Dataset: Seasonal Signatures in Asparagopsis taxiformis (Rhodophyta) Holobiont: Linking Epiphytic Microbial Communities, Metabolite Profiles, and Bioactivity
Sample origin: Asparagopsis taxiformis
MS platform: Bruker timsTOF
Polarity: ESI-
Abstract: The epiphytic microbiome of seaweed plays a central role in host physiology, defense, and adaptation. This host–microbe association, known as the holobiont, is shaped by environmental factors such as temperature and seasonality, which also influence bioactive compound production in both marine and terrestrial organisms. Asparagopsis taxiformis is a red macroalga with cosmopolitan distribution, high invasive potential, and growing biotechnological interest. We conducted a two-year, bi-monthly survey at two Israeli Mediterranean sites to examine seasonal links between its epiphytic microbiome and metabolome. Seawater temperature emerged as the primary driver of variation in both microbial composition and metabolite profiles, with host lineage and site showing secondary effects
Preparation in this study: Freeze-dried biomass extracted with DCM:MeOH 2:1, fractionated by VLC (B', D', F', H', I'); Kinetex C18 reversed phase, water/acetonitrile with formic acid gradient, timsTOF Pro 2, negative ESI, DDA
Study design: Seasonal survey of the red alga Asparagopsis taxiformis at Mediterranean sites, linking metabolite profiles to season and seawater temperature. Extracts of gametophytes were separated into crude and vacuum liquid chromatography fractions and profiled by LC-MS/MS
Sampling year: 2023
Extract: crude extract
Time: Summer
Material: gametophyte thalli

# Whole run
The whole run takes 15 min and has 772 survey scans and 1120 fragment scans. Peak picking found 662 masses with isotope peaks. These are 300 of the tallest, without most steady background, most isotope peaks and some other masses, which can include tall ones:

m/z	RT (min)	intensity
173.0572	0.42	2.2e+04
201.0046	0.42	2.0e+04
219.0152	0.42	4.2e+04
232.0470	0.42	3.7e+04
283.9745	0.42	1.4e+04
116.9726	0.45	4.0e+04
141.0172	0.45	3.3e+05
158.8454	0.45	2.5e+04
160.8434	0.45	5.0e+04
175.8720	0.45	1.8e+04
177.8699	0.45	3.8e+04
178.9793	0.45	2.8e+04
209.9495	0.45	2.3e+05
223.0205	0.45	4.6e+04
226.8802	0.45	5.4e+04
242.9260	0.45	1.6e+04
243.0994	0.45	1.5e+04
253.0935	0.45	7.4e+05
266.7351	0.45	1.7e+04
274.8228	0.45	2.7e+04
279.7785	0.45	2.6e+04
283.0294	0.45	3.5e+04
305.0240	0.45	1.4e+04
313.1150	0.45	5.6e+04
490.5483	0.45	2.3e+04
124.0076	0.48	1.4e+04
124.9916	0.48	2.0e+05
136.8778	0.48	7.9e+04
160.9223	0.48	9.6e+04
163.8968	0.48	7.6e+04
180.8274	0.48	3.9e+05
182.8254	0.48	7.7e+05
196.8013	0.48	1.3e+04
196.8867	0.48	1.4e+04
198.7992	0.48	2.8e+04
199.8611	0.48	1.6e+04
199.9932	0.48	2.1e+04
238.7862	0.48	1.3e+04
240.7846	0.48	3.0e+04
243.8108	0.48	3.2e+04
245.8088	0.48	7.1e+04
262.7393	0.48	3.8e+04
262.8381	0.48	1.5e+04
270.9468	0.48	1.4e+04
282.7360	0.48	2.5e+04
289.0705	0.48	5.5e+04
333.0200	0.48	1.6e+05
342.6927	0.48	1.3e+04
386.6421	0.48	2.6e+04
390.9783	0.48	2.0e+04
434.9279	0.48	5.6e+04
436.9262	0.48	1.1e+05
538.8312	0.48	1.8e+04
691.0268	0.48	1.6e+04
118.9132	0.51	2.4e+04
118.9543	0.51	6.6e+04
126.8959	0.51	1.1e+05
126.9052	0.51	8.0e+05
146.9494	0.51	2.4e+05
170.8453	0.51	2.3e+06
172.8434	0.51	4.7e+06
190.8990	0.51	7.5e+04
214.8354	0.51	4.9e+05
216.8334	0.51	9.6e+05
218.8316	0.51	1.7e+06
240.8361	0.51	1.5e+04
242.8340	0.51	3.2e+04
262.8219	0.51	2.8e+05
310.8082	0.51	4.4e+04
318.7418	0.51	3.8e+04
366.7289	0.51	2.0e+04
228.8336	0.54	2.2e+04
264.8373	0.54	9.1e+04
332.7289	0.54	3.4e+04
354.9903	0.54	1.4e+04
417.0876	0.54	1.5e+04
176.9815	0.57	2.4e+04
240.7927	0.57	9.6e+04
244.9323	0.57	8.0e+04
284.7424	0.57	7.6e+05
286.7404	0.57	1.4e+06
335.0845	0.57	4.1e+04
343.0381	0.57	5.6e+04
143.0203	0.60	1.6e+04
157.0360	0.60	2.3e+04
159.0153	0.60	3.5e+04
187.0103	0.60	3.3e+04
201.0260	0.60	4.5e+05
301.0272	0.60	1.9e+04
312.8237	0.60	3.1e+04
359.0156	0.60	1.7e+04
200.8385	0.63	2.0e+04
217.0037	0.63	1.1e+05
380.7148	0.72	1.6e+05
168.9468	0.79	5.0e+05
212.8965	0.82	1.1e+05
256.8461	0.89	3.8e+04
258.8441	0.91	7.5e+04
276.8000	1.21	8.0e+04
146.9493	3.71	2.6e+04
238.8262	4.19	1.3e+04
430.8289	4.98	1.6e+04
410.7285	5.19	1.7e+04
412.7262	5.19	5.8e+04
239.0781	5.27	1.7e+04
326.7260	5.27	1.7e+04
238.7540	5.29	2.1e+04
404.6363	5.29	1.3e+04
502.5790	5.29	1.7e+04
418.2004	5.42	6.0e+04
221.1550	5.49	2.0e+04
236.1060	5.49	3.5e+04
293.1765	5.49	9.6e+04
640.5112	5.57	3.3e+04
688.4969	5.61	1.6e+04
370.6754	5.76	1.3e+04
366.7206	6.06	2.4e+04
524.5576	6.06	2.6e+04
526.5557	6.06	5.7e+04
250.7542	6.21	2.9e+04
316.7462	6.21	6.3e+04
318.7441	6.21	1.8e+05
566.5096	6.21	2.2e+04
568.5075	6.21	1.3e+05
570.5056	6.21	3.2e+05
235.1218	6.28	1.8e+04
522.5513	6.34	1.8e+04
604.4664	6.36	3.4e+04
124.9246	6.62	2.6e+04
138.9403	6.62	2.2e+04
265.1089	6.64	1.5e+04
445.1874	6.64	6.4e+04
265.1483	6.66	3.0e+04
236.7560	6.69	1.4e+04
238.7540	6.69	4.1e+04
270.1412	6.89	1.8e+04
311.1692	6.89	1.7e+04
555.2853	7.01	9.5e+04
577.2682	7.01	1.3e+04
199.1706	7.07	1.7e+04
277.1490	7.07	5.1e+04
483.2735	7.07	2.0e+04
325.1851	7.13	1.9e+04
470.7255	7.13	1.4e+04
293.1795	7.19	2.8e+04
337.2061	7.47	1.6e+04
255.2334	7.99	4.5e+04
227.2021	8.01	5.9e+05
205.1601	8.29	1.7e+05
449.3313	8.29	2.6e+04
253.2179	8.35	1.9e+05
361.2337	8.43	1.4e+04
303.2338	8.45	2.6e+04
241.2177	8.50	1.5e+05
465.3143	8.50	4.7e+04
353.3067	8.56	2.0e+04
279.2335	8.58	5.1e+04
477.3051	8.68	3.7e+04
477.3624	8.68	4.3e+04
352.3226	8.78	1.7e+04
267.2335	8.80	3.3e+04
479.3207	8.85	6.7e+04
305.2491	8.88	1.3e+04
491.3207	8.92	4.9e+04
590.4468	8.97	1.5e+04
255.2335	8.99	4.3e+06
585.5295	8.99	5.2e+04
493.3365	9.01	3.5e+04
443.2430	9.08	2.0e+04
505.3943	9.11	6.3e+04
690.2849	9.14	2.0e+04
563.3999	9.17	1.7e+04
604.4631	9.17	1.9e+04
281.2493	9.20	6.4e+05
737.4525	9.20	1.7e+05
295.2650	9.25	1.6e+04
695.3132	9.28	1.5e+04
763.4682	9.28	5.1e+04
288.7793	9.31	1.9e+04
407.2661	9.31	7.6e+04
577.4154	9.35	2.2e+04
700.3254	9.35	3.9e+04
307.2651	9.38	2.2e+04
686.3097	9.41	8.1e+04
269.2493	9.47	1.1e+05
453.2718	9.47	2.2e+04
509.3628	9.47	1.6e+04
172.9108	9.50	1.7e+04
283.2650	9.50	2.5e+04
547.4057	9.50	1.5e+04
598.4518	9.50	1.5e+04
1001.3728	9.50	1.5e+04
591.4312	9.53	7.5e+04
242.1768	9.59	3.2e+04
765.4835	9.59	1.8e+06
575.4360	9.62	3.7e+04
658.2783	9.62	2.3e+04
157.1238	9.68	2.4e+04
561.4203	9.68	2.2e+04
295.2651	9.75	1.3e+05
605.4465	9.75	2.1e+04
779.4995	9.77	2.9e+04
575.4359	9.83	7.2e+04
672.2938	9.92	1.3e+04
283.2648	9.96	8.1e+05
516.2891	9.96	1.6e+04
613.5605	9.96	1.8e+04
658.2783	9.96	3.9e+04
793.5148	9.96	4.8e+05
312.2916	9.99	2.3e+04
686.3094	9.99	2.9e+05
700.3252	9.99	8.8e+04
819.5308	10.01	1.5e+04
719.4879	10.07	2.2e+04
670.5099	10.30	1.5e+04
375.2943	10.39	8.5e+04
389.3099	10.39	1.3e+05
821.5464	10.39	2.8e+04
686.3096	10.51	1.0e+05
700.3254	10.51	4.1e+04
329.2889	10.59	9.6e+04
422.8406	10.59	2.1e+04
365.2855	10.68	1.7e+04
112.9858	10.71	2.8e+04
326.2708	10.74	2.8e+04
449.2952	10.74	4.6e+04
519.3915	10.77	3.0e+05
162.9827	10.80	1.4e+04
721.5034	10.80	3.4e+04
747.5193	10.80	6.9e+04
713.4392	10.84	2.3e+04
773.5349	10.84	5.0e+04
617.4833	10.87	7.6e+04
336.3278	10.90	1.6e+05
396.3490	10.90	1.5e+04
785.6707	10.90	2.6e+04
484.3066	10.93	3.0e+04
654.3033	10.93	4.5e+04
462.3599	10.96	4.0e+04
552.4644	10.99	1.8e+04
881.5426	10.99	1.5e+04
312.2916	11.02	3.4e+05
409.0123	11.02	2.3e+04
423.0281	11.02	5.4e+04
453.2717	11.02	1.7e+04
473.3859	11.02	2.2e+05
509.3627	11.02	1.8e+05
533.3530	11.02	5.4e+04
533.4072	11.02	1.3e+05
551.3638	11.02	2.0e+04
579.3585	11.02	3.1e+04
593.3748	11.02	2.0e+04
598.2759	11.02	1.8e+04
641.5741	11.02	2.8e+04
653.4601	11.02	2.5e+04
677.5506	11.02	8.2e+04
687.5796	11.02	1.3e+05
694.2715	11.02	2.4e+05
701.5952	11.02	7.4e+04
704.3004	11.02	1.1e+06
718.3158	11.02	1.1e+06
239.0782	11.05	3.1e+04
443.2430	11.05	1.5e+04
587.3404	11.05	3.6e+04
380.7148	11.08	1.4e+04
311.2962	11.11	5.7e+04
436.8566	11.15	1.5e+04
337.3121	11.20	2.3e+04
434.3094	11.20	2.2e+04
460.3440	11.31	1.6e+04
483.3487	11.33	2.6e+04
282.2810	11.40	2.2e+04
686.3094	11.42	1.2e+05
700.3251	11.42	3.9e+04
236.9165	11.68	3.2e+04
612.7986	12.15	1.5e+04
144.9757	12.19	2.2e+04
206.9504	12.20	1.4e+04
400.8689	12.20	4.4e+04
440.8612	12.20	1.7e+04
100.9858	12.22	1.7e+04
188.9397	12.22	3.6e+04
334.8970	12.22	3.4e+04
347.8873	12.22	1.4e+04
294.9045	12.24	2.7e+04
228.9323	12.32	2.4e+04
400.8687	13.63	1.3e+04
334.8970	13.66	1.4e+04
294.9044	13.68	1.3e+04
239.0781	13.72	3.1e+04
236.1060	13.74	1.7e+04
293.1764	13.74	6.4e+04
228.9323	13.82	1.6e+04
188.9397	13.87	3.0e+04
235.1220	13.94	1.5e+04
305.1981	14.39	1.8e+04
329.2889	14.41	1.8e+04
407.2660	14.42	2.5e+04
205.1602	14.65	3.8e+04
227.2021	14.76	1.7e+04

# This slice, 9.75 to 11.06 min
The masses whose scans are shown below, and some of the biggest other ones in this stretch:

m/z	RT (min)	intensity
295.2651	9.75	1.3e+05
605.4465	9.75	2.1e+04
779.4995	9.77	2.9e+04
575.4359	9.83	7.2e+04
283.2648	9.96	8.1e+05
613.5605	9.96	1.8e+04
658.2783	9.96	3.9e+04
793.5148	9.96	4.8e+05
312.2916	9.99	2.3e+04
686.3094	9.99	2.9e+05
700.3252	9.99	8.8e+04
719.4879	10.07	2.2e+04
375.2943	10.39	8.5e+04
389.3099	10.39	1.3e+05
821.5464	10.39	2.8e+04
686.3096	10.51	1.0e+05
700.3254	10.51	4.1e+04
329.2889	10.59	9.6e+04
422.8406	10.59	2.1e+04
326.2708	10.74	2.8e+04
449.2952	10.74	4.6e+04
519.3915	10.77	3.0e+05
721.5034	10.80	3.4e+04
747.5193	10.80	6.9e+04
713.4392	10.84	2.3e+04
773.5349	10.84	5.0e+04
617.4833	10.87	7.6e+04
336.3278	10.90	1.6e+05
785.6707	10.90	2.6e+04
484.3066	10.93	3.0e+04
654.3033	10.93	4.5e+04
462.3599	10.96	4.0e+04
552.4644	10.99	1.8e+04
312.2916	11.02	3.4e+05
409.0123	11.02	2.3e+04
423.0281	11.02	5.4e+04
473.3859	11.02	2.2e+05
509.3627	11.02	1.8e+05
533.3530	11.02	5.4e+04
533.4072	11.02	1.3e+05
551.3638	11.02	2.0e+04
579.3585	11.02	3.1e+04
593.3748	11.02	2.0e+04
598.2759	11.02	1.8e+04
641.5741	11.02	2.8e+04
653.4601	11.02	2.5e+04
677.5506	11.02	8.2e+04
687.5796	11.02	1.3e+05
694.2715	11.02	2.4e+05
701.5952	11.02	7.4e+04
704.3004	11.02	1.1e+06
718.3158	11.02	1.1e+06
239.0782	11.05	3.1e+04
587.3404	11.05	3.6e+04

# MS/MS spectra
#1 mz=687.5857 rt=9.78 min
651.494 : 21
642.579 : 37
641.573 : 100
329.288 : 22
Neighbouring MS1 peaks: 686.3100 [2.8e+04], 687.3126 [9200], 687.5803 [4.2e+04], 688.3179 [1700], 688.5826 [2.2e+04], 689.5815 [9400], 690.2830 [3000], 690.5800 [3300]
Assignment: Reads as inorganic or metal-containing ion. This scan alone may not settle the call.

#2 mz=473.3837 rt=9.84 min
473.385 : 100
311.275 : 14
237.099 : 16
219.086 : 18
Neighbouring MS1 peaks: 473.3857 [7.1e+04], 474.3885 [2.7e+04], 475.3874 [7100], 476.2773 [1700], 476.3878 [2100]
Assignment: Best ion formula, uncertain: C27H53O6-. Another ion of the same compound would help confirm this.

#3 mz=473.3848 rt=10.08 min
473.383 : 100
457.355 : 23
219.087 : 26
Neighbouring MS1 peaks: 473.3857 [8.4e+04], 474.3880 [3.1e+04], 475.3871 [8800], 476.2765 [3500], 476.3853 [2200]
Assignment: Best ion formula, uncertain: C27H53O6-. Another ion of the same compound would help confirm this.
Peak assignments:
- 219.087: C9H15O6-
- 457.355: C26H49O6- (loss of CH4)
- 473.383: C27H53O6- (precursor)

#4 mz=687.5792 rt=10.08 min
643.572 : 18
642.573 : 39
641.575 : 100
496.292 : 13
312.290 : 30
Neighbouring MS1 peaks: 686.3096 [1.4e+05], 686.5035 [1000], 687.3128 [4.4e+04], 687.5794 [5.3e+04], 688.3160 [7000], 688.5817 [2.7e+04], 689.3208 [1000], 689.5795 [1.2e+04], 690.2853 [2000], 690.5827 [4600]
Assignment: Reads as inorganic or metal-containing ion.

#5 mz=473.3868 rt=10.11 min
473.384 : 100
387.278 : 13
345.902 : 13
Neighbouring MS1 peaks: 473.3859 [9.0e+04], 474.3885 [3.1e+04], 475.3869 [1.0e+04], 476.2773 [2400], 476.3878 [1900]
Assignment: Best ion formula, uncertain: C27H53O6-. Another ion of the same compound would help confirm this.

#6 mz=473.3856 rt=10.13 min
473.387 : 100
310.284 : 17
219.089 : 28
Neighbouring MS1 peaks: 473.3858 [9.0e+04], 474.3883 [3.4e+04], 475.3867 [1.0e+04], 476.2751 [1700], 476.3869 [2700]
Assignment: Best ion formula, uncertain: C27H53O6-. Another ion of the same compound would help confirm this.

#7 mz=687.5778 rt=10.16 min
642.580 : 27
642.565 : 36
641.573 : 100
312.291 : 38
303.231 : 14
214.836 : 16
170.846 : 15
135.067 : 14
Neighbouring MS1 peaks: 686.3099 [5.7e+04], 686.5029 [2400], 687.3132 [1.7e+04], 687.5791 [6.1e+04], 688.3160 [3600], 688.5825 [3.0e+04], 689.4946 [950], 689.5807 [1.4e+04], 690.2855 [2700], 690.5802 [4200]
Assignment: Reads as inorganic or metal-containing ion.

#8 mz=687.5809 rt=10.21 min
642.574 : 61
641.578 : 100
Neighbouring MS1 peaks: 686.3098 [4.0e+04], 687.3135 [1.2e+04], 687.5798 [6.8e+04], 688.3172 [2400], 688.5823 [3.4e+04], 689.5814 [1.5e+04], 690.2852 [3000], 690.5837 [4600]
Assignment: Reads as inorganic or metal-containing ion.

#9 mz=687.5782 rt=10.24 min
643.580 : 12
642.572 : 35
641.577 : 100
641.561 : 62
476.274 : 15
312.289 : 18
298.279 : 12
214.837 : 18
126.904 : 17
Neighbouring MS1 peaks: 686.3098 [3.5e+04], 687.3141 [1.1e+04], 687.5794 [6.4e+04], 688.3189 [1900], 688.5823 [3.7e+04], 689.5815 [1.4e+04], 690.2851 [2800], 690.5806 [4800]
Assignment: Best ion formula, uncertain: C40H79O8-. This scan alone may not settle the call. Some main peaks are unassigned, so the spectrum may be mixed.

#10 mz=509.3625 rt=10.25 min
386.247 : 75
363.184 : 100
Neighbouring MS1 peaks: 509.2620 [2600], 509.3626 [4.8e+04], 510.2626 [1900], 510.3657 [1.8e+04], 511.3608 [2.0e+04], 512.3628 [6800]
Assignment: Best ion formula, uncertain: C27H54ClO6-. Another ion of the same compound would help confirm this. Some main peaks are unassigned, so the spectrum may be mixed.

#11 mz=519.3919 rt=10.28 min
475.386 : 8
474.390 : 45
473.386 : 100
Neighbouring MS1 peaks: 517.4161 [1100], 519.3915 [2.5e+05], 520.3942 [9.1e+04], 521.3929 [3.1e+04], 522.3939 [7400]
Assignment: Best ion formula, uncertain: C28H55O8-.
Peak assignments:
- 473.386: C27H53O6- (loss of CH2O2)

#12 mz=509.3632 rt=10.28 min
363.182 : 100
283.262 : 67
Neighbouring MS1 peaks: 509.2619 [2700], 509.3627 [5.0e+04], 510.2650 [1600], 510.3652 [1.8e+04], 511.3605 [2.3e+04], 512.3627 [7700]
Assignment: Best ion formula, uncertain: C27H54ClO6-. Another ion of the same compound would help confirm this.

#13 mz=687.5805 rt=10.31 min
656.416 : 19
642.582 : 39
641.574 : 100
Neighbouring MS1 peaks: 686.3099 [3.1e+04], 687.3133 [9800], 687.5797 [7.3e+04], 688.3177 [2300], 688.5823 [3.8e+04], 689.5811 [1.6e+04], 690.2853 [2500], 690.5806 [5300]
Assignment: Best ion formula, uncertain: C40H79O8-. This scan alone may not settle the call.
Peak assignments:
- 641.574: C39H77O6- (loss of CH2O2)

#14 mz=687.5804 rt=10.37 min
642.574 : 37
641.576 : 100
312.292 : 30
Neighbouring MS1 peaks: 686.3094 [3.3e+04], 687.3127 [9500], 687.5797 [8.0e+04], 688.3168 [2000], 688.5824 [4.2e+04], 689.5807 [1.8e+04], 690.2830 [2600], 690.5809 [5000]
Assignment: Best ion formula, uncertain: C40H79O8-. This scan alone may not settle the call.
Peak assignments:
- 641.576: C39H77O6- (loss of CH2O2)

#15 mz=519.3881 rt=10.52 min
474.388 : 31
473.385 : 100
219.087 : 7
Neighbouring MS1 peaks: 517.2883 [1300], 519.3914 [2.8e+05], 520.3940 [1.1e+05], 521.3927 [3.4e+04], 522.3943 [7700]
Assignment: Ion formula C28H55O8-; adduct and structure open. This scan alone may not settle the call.
Peak assignments:
- 219.087: C9H15O6-
- 473.385: C27H53O6- (loss of CH2O2)

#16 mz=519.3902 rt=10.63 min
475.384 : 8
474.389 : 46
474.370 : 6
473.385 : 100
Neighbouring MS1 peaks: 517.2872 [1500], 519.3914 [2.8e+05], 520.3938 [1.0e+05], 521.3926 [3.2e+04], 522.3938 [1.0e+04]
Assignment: Best ion formula, uncertain: C28H55O8-. This scan alone may not settle the call.
Peak assignments:
- 473.385: C27H53O6- (loss of CH2O2)

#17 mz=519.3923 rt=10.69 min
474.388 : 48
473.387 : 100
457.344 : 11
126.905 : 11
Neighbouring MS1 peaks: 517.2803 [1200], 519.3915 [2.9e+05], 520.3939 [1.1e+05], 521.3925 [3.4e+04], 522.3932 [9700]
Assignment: Best ion formula, uncertain: C28H55O8-. This scan alone may not settle the call.
Peak assignments:
- 473.387: C27H53O6- (loss of CH2O2)

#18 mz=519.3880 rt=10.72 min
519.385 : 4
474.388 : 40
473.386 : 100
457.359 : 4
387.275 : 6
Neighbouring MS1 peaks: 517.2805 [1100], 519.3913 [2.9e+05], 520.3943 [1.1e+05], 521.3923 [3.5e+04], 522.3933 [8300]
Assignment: Best ion formula, uncertain: C28H55O8-. This scan alone may not settle the call.
Peak assignments:
- 387.275: C21H39O6-
- 473.386: C27H53O6- (loss of CH2O2)
- 519.385: C28H55O8- (precursor)

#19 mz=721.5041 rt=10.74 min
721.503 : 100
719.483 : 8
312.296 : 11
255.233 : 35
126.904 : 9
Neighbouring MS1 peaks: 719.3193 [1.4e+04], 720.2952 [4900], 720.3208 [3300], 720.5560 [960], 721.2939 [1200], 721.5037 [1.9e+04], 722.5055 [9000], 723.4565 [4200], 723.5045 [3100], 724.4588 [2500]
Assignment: Best ion formula, uncertain: C38H74O10P-.
Peak assignments:
- 255.233: C16H31O2-
- 721.503: C38H74O10P- (precursor)

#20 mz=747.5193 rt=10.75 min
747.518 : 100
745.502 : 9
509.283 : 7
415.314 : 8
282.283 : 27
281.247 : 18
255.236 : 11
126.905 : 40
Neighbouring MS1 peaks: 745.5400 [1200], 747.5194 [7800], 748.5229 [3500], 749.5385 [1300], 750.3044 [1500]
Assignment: Ion formula C40H76O10P-; adduct and structure open. This scan alone may not settle the call.

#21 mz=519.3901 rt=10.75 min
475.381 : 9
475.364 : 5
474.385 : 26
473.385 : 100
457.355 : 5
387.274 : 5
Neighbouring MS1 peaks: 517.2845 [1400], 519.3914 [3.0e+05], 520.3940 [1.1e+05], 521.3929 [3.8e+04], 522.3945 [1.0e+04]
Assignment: Best ion formula, uncertain: C28H55O8-. This scan alone may not settle the call.
Peak assignments:
- 387.274: C21H39O6-
- 457.355: C26H49O6- (loss of C2H6O2)
- 473.385: C27H53O6- (loss of CH2O2)
- 475.364: C26H51O7- (loss of C2H4O)

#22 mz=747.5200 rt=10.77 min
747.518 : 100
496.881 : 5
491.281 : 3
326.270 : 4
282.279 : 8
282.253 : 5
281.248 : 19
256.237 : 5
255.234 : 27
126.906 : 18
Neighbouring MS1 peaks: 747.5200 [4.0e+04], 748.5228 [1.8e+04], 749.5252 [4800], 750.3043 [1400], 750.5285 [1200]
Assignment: Ion C40H76O10P-, likely [M-H]- of C40H77O10P; structure open.

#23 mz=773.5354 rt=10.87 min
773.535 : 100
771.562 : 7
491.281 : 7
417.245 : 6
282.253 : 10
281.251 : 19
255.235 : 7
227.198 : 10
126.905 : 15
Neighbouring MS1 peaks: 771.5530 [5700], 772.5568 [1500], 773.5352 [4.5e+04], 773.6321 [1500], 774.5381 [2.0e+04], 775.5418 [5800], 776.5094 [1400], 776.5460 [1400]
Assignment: Best ion formula, uncertain: C42H78O10P-. This scan alone may not settle the call.

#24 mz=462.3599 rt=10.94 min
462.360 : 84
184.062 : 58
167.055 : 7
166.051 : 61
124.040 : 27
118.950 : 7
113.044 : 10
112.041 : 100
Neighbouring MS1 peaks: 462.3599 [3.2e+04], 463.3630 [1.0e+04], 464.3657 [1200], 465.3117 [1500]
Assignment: Best ion formula, uncertain: C28H48NO4-.
Peak assignments:
- 112.041: C5H6NO2-
- 124.040: C6H6NO2-
- 166.051: C8H8NO3-
- 184.062: C8H10NO4-
- 462.360: C28H48NO4- (precursor)

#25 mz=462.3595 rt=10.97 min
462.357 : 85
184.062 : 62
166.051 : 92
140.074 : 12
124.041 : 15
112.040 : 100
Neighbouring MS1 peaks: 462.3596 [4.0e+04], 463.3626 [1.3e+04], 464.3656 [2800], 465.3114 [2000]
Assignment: Best ion formula, uncertain: C28H48NO4-.
Peak assignments:
- 112.040: C5H6NO2-
- 124.041: C6H6NO2-
- 166.051: C8H8NO3-
- 184.062: C8H10NO4-
- 462.357: C28H48NO4- (precursor)

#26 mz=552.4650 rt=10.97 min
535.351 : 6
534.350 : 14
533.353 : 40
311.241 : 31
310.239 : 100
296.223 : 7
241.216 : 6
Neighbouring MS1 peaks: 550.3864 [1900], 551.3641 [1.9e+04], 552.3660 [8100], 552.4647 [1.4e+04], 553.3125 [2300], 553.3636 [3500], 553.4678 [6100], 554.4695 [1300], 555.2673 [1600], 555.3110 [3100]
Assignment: Ion C33H62NO5-, likely [M-H]- of C33H63NO5; structure open. Likely class: Carboxylic acids and derivatives.
Possible structures for C33H63NO5 [M-H]- (probability):
- Topostin B-553, CCCCCCCCCCCCCC(CC(=O)NCC(=O)O)OC(=O)CCCCCCCCCCCC(C)C 0.08
- NAGly 15:0/16:0, CCCCCCCCCCCCCCC(=O)OC(CCCCCCCC)CCCCCCC(=O)NCC(=O)O 0.07
- CC(C)CCCCCCCCCCCC(=O)OC(CCCCCCCCCCC(C)C)CC(=O)NCC(=O)O 0.05
- not listed 0.80
Peak assignments:
- 296.223: C17H30NO3-
- 310.239: C18H32NO3-

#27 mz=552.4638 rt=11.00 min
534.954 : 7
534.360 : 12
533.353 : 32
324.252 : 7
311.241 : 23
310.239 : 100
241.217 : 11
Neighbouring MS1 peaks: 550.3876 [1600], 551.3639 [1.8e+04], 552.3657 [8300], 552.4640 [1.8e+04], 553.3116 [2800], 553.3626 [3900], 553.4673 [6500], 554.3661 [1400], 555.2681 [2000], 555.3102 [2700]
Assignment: Ion C33H62NO5-, likely [M-H]- of C33H63NO5; structure open. Likely class: Carboxylic acids and derivatives.
Possible structures for C33H63NO5 [M-H]- (probability):
- Topostin B-553, CCCCCCCCCCCCCC(CC(=O)NCC(=O)O)OC(=O)CCCCCCCCCCCC(C)C 0.08
- NAGly 15:0/16:0, CCCCCCCCCCCCCCC(=O)OC(CCCCCCCC)CCCCCCC(=O)NCC(=O)O 0.07
- CC(C)CCCCCCCCCCCC(=O)OC(CCCCCCCCCCC(C)C)CC(=O)NCC(=O)O 0.05
- not listed 0.80
Peak assignments:
- 241.217: C15H29O2-
- 310.239: C18H32NO3-

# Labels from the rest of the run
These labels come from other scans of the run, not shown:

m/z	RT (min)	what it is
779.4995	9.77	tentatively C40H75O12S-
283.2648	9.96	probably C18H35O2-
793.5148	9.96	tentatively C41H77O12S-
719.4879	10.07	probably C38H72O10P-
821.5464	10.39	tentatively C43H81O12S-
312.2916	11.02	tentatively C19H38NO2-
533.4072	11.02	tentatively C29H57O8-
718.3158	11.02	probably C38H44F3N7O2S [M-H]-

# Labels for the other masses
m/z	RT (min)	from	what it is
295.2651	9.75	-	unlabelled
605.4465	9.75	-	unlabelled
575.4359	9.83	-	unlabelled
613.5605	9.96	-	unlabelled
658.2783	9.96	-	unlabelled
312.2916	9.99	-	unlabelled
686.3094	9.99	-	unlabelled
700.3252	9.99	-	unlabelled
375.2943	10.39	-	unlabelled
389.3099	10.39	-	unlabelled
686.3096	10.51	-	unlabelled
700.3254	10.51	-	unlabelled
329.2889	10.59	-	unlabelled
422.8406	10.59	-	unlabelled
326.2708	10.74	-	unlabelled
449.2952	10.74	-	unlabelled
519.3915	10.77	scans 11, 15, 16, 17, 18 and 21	tentatively C28H55O8-
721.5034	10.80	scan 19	tentatively C38H74O10P-
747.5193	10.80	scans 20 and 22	probably C40H77O10P [M-H]-
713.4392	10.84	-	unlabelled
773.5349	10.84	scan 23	tentatively C42H78O10P-
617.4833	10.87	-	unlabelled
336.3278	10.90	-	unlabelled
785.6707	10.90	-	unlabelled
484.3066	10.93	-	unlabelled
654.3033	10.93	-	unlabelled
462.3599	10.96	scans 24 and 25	tentatively C28H48NO4-
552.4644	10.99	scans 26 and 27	probably C33H63NO5 [M-H]-
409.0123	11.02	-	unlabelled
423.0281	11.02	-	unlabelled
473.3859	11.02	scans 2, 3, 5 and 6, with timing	probably [M-H]- of the molecule that gives 533.4072 (tentatively C27H54O6)
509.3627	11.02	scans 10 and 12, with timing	probably [M+Cl]- of the molecule that gives 533.4072 (tentatively C27H54O6)
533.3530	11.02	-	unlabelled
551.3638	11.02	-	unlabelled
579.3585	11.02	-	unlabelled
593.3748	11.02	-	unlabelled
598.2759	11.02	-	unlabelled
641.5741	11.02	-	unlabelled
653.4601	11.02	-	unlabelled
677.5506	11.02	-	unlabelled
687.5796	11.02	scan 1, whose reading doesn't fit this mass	unlabelled
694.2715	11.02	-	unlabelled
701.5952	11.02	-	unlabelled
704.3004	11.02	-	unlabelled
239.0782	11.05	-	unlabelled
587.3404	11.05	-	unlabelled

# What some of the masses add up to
- At 11.02 min, 3 masses probably come from one molecule, C27H54O6: 533.4072 [M+CH3COO]-, 473.3859 [M-H]- and 509.3627 [M+Cl]-.